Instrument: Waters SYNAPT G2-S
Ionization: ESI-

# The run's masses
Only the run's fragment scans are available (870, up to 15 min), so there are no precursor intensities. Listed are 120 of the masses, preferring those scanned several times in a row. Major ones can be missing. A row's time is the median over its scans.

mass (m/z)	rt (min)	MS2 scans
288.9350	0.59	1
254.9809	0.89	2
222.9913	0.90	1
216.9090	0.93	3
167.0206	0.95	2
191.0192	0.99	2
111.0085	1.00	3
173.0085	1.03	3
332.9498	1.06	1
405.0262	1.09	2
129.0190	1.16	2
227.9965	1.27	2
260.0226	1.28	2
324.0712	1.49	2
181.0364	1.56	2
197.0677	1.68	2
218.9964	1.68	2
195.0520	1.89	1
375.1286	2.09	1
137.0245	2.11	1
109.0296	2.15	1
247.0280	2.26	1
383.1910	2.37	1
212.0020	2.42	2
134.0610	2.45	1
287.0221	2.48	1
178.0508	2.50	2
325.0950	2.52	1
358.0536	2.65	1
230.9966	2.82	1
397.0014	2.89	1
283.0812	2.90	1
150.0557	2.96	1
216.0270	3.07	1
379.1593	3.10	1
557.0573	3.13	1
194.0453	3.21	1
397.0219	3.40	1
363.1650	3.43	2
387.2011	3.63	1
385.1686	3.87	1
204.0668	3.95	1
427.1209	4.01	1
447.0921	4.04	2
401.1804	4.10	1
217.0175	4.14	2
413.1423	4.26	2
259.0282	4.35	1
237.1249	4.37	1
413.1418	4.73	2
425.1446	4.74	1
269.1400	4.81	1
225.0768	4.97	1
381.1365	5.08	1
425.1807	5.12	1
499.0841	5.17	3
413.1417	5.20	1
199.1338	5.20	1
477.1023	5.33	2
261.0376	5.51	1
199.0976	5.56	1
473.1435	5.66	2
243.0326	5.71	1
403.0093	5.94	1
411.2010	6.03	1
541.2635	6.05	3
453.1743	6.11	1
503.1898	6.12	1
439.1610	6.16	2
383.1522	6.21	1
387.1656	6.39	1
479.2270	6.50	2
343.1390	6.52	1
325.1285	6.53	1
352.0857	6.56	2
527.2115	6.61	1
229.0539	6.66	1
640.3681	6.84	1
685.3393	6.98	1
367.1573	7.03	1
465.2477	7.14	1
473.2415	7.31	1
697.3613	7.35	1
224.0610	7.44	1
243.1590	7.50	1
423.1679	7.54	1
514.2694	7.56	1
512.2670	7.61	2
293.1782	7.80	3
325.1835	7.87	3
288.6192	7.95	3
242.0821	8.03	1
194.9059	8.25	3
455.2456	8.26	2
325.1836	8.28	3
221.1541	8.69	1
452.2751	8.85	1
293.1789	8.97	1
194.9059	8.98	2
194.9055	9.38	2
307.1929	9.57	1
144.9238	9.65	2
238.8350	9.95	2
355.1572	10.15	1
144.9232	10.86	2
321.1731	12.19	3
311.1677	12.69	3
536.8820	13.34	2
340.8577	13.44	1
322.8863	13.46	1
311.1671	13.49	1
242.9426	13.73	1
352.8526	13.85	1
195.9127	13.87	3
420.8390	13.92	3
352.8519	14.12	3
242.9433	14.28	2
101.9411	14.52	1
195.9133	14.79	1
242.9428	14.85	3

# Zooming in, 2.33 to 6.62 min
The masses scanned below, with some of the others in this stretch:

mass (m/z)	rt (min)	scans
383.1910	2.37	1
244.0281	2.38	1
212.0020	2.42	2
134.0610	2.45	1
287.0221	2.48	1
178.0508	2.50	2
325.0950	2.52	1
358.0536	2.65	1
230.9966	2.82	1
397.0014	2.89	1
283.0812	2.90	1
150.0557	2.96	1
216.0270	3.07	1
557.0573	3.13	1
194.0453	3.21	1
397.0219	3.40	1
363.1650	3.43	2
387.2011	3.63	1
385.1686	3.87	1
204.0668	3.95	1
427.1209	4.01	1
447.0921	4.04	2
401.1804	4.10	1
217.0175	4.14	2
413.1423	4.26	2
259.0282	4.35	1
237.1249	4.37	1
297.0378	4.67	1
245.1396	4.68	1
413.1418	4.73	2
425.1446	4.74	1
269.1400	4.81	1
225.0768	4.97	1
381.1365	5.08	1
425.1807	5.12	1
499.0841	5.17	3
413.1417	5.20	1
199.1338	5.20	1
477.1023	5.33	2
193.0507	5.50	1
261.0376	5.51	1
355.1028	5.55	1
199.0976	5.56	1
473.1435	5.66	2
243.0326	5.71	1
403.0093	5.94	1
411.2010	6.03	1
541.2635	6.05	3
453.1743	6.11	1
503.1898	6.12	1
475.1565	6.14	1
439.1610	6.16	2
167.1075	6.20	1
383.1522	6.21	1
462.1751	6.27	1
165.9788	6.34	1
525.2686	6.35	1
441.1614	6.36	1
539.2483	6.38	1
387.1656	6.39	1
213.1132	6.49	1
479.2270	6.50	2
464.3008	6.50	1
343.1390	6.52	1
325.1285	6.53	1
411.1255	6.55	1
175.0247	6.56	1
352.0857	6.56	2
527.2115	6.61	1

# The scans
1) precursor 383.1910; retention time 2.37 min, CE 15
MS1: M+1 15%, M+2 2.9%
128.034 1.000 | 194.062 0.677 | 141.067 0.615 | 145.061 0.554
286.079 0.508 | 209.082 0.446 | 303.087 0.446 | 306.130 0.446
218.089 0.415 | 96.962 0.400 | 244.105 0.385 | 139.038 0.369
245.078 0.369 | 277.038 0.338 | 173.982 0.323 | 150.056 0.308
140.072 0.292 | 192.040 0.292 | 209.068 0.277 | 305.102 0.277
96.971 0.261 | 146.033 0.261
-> No annotation.

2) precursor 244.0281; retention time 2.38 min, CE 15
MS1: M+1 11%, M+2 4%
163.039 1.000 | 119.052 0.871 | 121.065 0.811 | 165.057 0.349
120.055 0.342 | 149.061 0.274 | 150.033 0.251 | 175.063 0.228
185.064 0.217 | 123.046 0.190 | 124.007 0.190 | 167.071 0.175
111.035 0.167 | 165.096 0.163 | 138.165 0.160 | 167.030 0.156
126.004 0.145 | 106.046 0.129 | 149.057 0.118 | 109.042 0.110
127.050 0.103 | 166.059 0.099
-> Tentative composition C9H10NO5S-.

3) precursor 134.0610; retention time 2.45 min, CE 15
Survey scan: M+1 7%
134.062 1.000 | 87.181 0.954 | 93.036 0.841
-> Tentative composition C8H8NO-. This scan alone may not settle the call. Much of the strong signal is not assigned to this ion.

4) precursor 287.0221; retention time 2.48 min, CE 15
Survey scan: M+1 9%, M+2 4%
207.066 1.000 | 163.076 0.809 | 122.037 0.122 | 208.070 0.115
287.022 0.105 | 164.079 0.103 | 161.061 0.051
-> Likely formula C11H12O7S ([M-H]-, ion C11H11O7S-). (p = 0.84).
Structure candidates for C11H12O7S [M-H]-, most likely first: O=C1CCC(Cc2ccc(O)c(OS(=O)(=O)O)c2)O1: 6%; O=C1CCC(Cc2ccc(OS(=O)(=O)O)c(O)c2)O1: 5%; not listed: 89%
Annotated peaks: 161.061: C10H9O2-; 163.076: C10H11O2-; 207.066: C11H11O4- (loss of SO3); 287.022: C11H11O7S- (precursor)

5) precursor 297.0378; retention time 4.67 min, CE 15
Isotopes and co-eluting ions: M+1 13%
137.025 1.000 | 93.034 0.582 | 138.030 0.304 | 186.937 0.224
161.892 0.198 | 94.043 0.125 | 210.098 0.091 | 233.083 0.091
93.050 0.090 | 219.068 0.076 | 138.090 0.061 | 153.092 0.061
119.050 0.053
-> Ranked ion formulas (unconfirmed): C12H13N2O3S2- 0.15.

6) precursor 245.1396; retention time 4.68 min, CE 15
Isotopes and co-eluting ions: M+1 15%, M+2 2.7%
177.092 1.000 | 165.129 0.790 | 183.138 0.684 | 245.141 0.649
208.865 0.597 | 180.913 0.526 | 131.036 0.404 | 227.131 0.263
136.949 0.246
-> Tentative composition C12H21O5-. (p = 0.89).
Structure candidates for C12H22O5 [M-H]-, most likely first: 6-hydroxydodecanedioic acid, O=C(O)CCCCCC(O)CCCCC(=O)O: 22%; 3-hydroxydodecanedioic acid, O=C(O)CCCCCCCCC(O)CC(=O)O: 16%; 2-hydroxydodecanedioic acid, O=C(O)CCCCCCCCCC(O)C(=O)O: 10%; 4-hydroxydodecanedioic acid, O=C(O)CCCCCCCC(O)CCC(=O)O (in silico): 3%; not listed: 49%
Annotated peaks: 131.036: C5H7O4-; 165.129: C11H17O- (loss of CH4O4); 177.092: C11H13O2-; 183.138: C11H19O2- (loss of CH2O3); 227.131: C12H19O4- (loss of H2O); 245.141: C12H21O5- (precursor)

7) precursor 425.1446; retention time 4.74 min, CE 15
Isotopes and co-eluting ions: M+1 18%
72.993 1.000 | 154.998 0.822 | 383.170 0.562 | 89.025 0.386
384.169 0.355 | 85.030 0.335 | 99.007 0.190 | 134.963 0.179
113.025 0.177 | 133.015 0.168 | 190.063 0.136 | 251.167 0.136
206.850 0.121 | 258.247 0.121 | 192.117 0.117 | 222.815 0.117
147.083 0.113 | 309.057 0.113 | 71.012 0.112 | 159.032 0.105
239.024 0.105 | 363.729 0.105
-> Tentative composition C20H25O10-. (p = 0.56).
Annotated peaks: 72.993: C2HO3-; 85.030: C4H5O2-; 89.025: C3H5O3-; 113.025: C5H5O3-; 133.015: C4H5O5-

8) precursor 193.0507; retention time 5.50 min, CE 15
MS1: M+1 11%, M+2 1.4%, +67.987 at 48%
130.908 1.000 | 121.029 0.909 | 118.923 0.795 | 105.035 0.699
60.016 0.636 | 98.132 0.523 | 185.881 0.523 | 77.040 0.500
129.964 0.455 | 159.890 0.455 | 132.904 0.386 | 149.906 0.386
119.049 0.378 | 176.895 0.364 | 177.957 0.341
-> Tentative composition C10H9O4-. Much of the strong signal is not assigned to this ion.

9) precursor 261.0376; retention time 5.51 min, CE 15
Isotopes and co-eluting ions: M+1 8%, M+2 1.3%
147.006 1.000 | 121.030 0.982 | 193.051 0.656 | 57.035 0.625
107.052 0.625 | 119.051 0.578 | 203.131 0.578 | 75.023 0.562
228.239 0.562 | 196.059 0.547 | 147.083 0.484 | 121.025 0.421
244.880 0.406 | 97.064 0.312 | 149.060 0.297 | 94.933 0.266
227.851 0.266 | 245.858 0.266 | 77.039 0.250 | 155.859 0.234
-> Tentative composition C11H10NaO6-. Another ion of the same compound would help confirm this. (p = 0.62).
Annotated peaks: 57.035: C3H5O-; 107.052: C7H7O-; 119.051: C8H7O-; 121.030: C7H5O2-; 147.006: C6H4NaO3-; 149.060: C9H9O2-; 193.051: C10H9O4- (loss of CHNaO2)

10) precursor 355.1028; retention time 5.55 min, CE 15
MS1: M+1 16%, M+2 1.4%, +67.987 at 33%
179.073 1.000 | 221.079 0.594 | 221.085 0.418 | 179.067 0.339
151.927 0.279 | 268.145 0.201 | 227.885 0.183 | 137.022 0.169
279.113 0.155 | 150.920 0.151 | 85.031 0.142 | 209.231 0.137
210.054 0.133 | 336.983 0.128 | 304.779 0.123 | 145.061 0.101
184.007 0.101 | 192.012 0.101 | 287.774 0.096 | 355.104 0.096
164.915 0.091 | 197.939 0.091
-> Tentative composition C16H19O9-. This scan alone may not settle the call. Much of the strong signal is not assigned to this ion.

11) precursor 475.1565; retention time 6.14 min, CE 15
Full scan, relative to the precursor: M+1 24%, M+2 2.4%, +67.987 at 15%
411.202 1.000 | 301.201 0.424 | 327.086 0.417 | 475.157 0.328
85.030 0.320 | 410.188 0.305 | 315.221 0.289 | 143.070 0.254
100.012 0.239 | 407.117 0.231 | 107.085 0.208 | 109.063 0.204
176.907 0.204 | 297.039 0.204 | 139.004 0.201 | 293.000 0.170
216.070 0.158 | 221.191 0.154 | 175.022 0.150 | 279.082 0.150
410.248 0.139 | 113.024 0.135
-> Tentative composition C22H28NaO10-. Another ion of the same compound would help confirm this. Much of the strong signal is not assigned to this ion.

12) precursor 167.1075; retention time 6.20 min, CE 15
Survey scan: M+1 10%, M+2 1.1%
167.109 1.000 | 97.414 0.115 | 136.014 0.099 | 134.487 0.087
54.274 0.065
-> Composition C10H15O2-; not identified further. This scan alone may not settle the call.

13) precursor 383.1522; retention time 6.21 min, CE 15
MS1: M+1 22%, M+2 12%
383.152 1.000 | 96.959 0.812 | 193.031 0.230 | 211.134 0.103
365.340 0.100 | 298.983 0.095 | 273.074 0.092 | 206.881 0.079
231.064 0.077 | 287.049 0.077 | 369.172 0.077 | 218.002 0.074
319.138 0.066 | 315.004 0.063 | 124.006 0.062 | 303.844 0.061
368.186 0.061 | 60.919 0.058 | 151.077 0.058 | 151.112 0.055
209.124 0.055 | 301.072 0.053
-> Likely formula C19H28O6S ([M-H]-, ion C19H27O6S-). (p = 0.91). Class: Steroids and steroid derivatives. This scan alone may not settle the call.
Structure candidates for C19H28O6S [M-H]-, most likely first: 3beta-sulfooxy-16alpha-hydroxy-androst-5-en-17-one, CC12CCC3C(CC=C4CC(OS(=O)(=O)O)CCC43C)C1CC(O)C2=O: 20%; CC12CCC3C(C(O)C=C4CC(OS(=O)(=O)O)CCC43C)C1CCC2=O: 6%; CC12CCC3C(CC=C4CC(O)(OS(=O)(=O)O)CCC43C)C1CCC2=O: 5%; 11-ketoetiocholanolone sulfate, CC12CC(=O)C3C(CCC4CC(OS(=O)(=O)O)CCC43C)C1CCC2=O: 5%; 19-hydroxy-17-oxoandrost-5-en-3-yl sulfuric acid, CC12CCC3C(CC=C4CC(OS(=O)(=O)O)CCC43CO)C1CCC2=O: 4%; not listed: 60%
Annotated peaks: 96.959: HO4S-; 151.077: C9H11O2-; 151.112: C10H15O-; 211.134: C12H19O3-; 319.138: C18H23O3S- (loss of CH2O2 + H2O); 383.152: C19H27O6S- (precursor)

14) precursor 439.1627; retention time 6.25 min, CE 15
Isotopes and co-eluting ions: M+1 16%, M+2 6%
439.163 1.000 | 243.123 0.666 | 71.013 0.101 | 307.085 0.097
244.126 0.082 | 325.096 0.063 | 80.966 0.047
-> Tentative composition C21H27O10-. This scan alone may not settle the call. (p = 0.70).
Annotated peaks: 71.013: C3H3O2-; 243.123: C12H19O5-; 307.085: C15H15O7-; 325.096: C15H17O8-; 439.163: C21H27O10- (precursor)

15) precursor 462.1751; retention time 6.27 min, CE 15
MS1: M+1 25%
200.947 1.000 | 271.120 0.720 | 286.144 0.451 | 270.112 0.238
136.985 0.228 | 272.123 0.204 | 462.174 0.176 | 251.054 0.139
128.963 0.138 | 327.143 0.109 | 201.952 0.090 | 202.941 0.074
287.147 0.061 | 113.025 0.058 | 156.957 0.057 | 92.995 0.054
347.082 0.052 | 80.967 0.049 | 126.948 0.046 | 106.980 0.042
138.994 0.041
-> Tentative composition C23H28NO9-. This scan alone may not settle the call.

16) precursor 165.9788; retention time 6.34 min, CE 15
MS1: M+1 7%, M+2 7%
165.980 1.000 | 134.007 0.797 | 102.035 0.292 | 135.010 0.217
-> [M-H]- of C7H5NS2; probably 2-Mercaptobenzothiazole, Sc1nc2ccccc2s1 or a near isomer. (p = 0.74).
Structure candidates for C7H5NS2 [M-H]-, most likely first: 2-Mercaptobenzothiazole, Sc1nc2ccccc2s1: 43%; 1,2-benzodithiol-3-imine, N=c1ssc2ccccc12: 6%; not listed: 51%
Annotated peaks: 102.035: C7H4N- (loss of S2); 134.007: C7H4NS- (loss of S); 165.980: C7H4NS2- (precursor)

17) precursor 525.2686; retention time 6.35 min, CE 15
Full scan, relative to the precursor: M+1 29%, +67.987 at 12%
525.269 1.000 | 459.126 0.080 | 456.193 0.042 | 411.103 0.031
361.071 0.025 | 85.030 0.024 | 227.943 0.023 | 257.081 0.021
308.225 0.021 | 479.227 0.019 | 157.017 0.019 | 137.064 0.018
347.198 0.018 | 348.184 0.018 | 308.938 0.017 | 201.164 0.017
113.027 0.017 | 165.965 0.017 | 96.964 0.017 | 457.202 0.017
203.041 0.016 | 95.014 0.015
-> Tentative composition C27H41O10-. This scan alone may not settle the call.

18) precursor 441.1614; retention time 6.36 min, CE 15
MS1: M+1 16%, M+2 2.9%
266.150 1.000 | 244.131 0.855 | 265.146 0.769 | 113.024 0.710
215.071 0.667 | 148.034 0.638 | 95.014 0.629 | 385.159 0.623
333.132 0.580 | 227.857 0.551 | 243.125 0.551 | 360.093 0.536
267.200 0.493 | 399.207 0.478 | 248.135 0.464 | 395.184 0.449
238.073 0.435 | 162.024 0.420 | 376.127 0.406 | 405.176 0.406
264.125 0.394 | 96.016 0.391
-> Unassigned.

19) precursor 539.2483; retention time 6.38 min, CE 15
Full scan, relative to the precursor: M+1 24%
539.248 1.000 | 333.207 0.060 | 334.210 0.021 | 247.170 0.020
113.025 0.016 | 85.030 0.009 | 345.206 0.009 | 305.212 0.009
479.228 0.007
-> Tentative composition C27H39O11-. Another ion of the same compound would help confirm this. (p = 0.63).
Annotated peaks: 85.030: C4H5O2-; 113.025: C5H5O3-; 247.170: C16H23O2-; 305.212: C19H29O3-; 333.207: C20H29O4-; 345.206: C21H29O4-; 479.228: C25H35O9- (loss of C2H4O2); 539.248: C27H39O11- (precursor)

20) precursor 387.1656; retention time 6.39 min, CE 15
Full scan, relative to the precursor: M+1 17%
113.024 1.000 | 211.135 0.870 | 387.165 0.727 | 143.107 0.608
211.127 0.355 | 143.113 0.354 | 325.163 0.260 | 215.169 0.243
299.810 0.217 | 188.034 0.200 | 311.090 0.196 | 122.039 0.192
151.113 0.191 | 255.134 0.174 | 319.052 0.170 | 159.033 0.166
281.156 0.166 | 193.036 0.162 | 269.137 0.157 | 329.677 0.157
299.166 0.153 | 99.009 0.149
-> Tentative composition C18H27O9-.

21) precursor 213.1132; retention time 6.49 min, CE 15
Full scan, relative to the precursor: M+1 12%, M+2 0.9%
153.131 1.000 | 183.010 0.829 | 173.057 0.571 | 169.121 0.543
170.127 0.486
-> Tentative composition C11H17O4-. Much of the strong signal is not assigned to this ion.

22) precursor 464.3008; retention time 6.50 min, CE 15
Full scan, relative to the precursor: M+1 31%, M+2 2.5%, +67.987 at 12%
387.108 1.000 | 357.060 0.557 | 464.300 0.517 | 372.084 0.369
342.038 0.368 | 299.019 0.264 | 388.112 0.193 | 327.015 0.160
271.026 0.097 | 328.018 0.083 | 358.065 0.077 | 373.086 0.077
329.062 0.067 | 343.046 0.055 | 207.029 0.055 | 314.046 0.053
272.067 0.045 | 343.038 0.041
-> Tentative composition C26H42NO6-. This scan alone may not settle the call. Much of the strong signal is not assigned to this ion.

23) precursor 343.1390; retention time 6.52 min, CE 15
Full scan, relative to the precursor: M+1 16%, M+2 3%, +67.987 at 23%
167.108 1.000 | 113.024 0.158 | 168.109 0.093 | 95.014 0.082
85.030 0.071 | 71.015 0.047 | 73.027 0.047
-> Likely formula C16H24O8 ([M-H]-, ion C16H23O8-). This scan alone may not settle the call. (p = 0.93).
Annotated peaks: 71.015: C3H3O2-; 85.030: C4H5O2-; 95.014: C5H3O2-; 113.024: C5H5O3-; 167.108: C10H15O2-

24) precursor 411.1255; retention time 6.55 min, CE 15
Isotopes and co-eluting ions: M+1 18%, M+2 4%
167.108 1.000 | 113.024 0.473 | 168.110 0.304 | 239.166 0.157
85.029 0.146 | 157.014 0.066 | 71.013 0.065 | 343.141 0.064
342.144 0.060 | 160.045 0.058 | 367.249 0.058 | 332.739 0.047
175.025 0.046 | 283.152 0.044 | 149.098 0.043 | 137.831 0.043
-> Elutes with scan 23, and together they fit one molecule, C16H24O8, as [M-H]- there and [M-H+HCOONa]- here. The ion is then C17H24NaO10-.
Annotated peaks: 71.013: C3H3O2-; 85.029: C4H5O2-; 113.024: C5H5O3-; 149.098: C10H13O-; 157.014: C6H5O5-; 167.108: C10H15O2-; 175.025: C6H7O6-; 239.166: C14H23O3-; 343.141: C16H23O8- (loss of CHNaO2)

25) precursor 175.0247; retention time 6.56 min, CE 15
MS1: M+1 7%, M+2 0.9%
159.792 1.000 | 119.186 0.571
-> Composition C6H7O6-; not identified further. This scan alone may not settle the call. Much of the strong signal is not assigned to this ion.

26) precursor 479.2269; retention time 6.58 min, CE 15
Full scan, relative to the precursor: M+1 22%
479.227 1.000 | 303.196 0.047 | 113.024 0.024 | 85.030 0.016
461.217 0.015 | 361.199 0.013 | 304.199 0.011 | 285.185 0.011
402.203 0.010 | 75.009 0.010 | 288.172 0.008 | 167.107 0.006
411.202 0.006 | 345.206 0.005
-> Tentative composition C25H35O9-. (p = 0.68).
Structure candidates for C25H36O9 [M-H]-, most likely first: 11-Oxo-androsterone glucuronide, CC12CC(=O)C3C(CCC4CC(OC5OC(C(=O)O)C(O)C(O)C5O)CCC43C)C1CCC2=O: 20%; CC12CCC(=O)C=C1CCC1C2C(OC2OC(C(=O)O)C(O)C(O)C2O)CC2(C)C(O)CCC12: 5%; CC12C=CC(=O)CC1CCC1(O)C2CCC2(C)C(OC3OC(C(=O)O)C(O)C(O)C3O)CCC21: 4%; not listed: 71%
Annotated peaks: 75.009: C2H3O3-; 85.030: C4H5O2-; 113.024: C5H5O3-; 167.107: C10H15O2-; 285.185: C19H25O2-; 303.196: C19H27O3-; 345.206: C21H29O4-; 411.202: C21H31O8- (loss of C4H4O); 461.217: C25H33O8- (loss of H2O); 479.227: C25H35O9- (precursor)

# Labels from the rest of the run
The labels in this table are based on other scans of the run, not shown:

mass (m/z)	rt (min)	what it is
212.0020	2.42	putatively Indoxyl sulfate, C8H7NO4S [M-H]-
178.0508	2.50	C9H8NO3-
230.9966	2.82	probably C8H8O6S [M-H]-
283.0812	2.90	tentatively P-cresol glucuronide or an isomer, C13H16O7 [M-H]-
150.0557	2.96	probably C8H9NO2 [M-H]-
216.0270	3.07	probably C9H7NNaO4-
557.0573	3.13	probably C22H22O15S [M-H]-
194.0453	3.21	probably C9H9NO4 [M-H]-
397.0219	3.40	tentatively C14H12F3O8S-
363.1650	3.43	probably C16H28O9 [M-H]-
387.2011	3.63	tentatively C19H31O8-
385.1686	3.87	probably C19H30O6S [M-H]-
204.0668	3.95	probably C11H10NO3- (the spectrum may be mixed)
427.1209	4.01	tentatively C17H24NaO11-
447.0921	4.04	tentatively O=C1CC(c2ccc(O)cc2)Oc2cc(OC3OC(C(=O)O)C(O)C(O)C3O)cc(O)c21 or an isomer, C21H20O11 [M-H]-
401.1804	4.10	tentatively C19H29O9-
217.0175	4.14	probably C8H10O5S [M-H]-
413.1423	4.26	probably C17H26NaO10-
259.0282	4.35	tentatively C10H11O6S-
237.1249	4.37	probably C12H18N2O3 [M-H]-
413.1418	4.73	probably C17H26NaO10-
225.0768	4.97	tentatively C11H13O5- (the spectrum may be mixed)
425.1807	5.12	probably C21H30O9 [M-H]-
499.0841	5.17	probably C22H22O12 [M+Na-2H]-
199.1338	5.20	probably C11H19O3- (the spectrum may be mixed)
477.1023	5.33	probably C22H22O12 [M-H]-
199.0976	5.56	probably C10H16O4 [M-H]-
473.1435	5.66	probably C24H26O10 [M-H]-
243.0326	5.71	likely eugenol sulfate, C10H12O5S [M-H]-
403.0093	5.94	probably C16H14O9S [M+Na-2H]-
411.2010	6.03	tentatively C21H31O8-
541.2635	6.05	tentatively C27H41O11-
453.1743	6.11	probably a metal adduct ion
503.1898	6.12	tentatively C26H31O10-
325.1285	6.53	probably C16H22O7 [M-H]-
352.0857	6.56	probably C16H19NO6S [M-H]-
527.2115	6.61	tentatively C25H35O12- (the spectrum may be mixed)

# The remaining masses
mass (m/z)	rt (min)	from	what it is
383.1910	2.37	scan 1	unassigned
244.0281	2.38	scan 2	tentatively C9H10NO5S-
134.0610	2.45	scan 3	tentatively C8H8NO- (the spectrum may be mixed)
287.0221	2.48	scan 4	probably C11H12O7S [M-H]-
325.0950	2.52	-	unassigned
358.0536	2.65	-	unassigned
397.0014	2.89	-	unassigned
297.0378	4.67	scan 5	unassigned
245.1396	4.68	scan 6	tentatively C12H21O5-
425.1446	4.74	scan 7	tentatively C20H25O10-
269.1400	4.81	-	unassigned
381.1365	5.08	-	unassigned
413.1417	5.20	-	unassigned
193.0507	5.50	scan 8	tentatively C10H9O4- (the spectrum may be mixed)
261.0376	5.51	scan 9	tentatively C11H10NaO6-
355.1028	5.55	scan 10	tentatively C16H19O9- (the spectrum may be mixed)
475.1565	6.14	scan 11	tentatively C22H28NaO10- (the spectrum may be mixed)
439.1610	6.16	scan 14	tentatively C21H27O10-
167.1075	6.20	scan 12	probably C10H15O2-
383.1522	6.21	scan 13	probably C19H28O6S [M-H]-
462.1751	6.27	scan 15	tentatively C23H28NO9-
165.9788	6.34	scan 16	likely 2-Mercaptobenzothiazole or an isomer, C7H5NS2 [M-H]-, usually a lab contaminant
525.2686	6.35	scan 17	tentatively C27H41O10-
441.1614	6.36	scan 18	unassigned
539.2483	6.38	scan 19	tentatively C27H39O11-
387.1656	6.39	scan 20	tentatively C18H27O9-
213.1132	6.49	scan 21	tentatively C11H17O4- (the spectrum may be mixed)
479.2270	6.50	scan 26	tentatively C25H35O9-
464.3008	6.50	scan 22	tentatively C26H42NO6- (the spectrum may be mixed)
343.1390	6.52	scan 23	probably C16H24O8 [M-H]-
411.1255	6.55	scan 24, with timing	probably [M-H+HCOONa]- of the molecule that gives 343.1390 (C16H24O8)
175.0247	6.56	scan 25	probably C6H7O6- (the spectrum may be mixed)

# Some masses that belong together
- At 6.52 min, 2 masses probably come from one molecule, C16H24O8: 343.1390 [M-H]- and 411.1255 [M-H+HCOONa]-.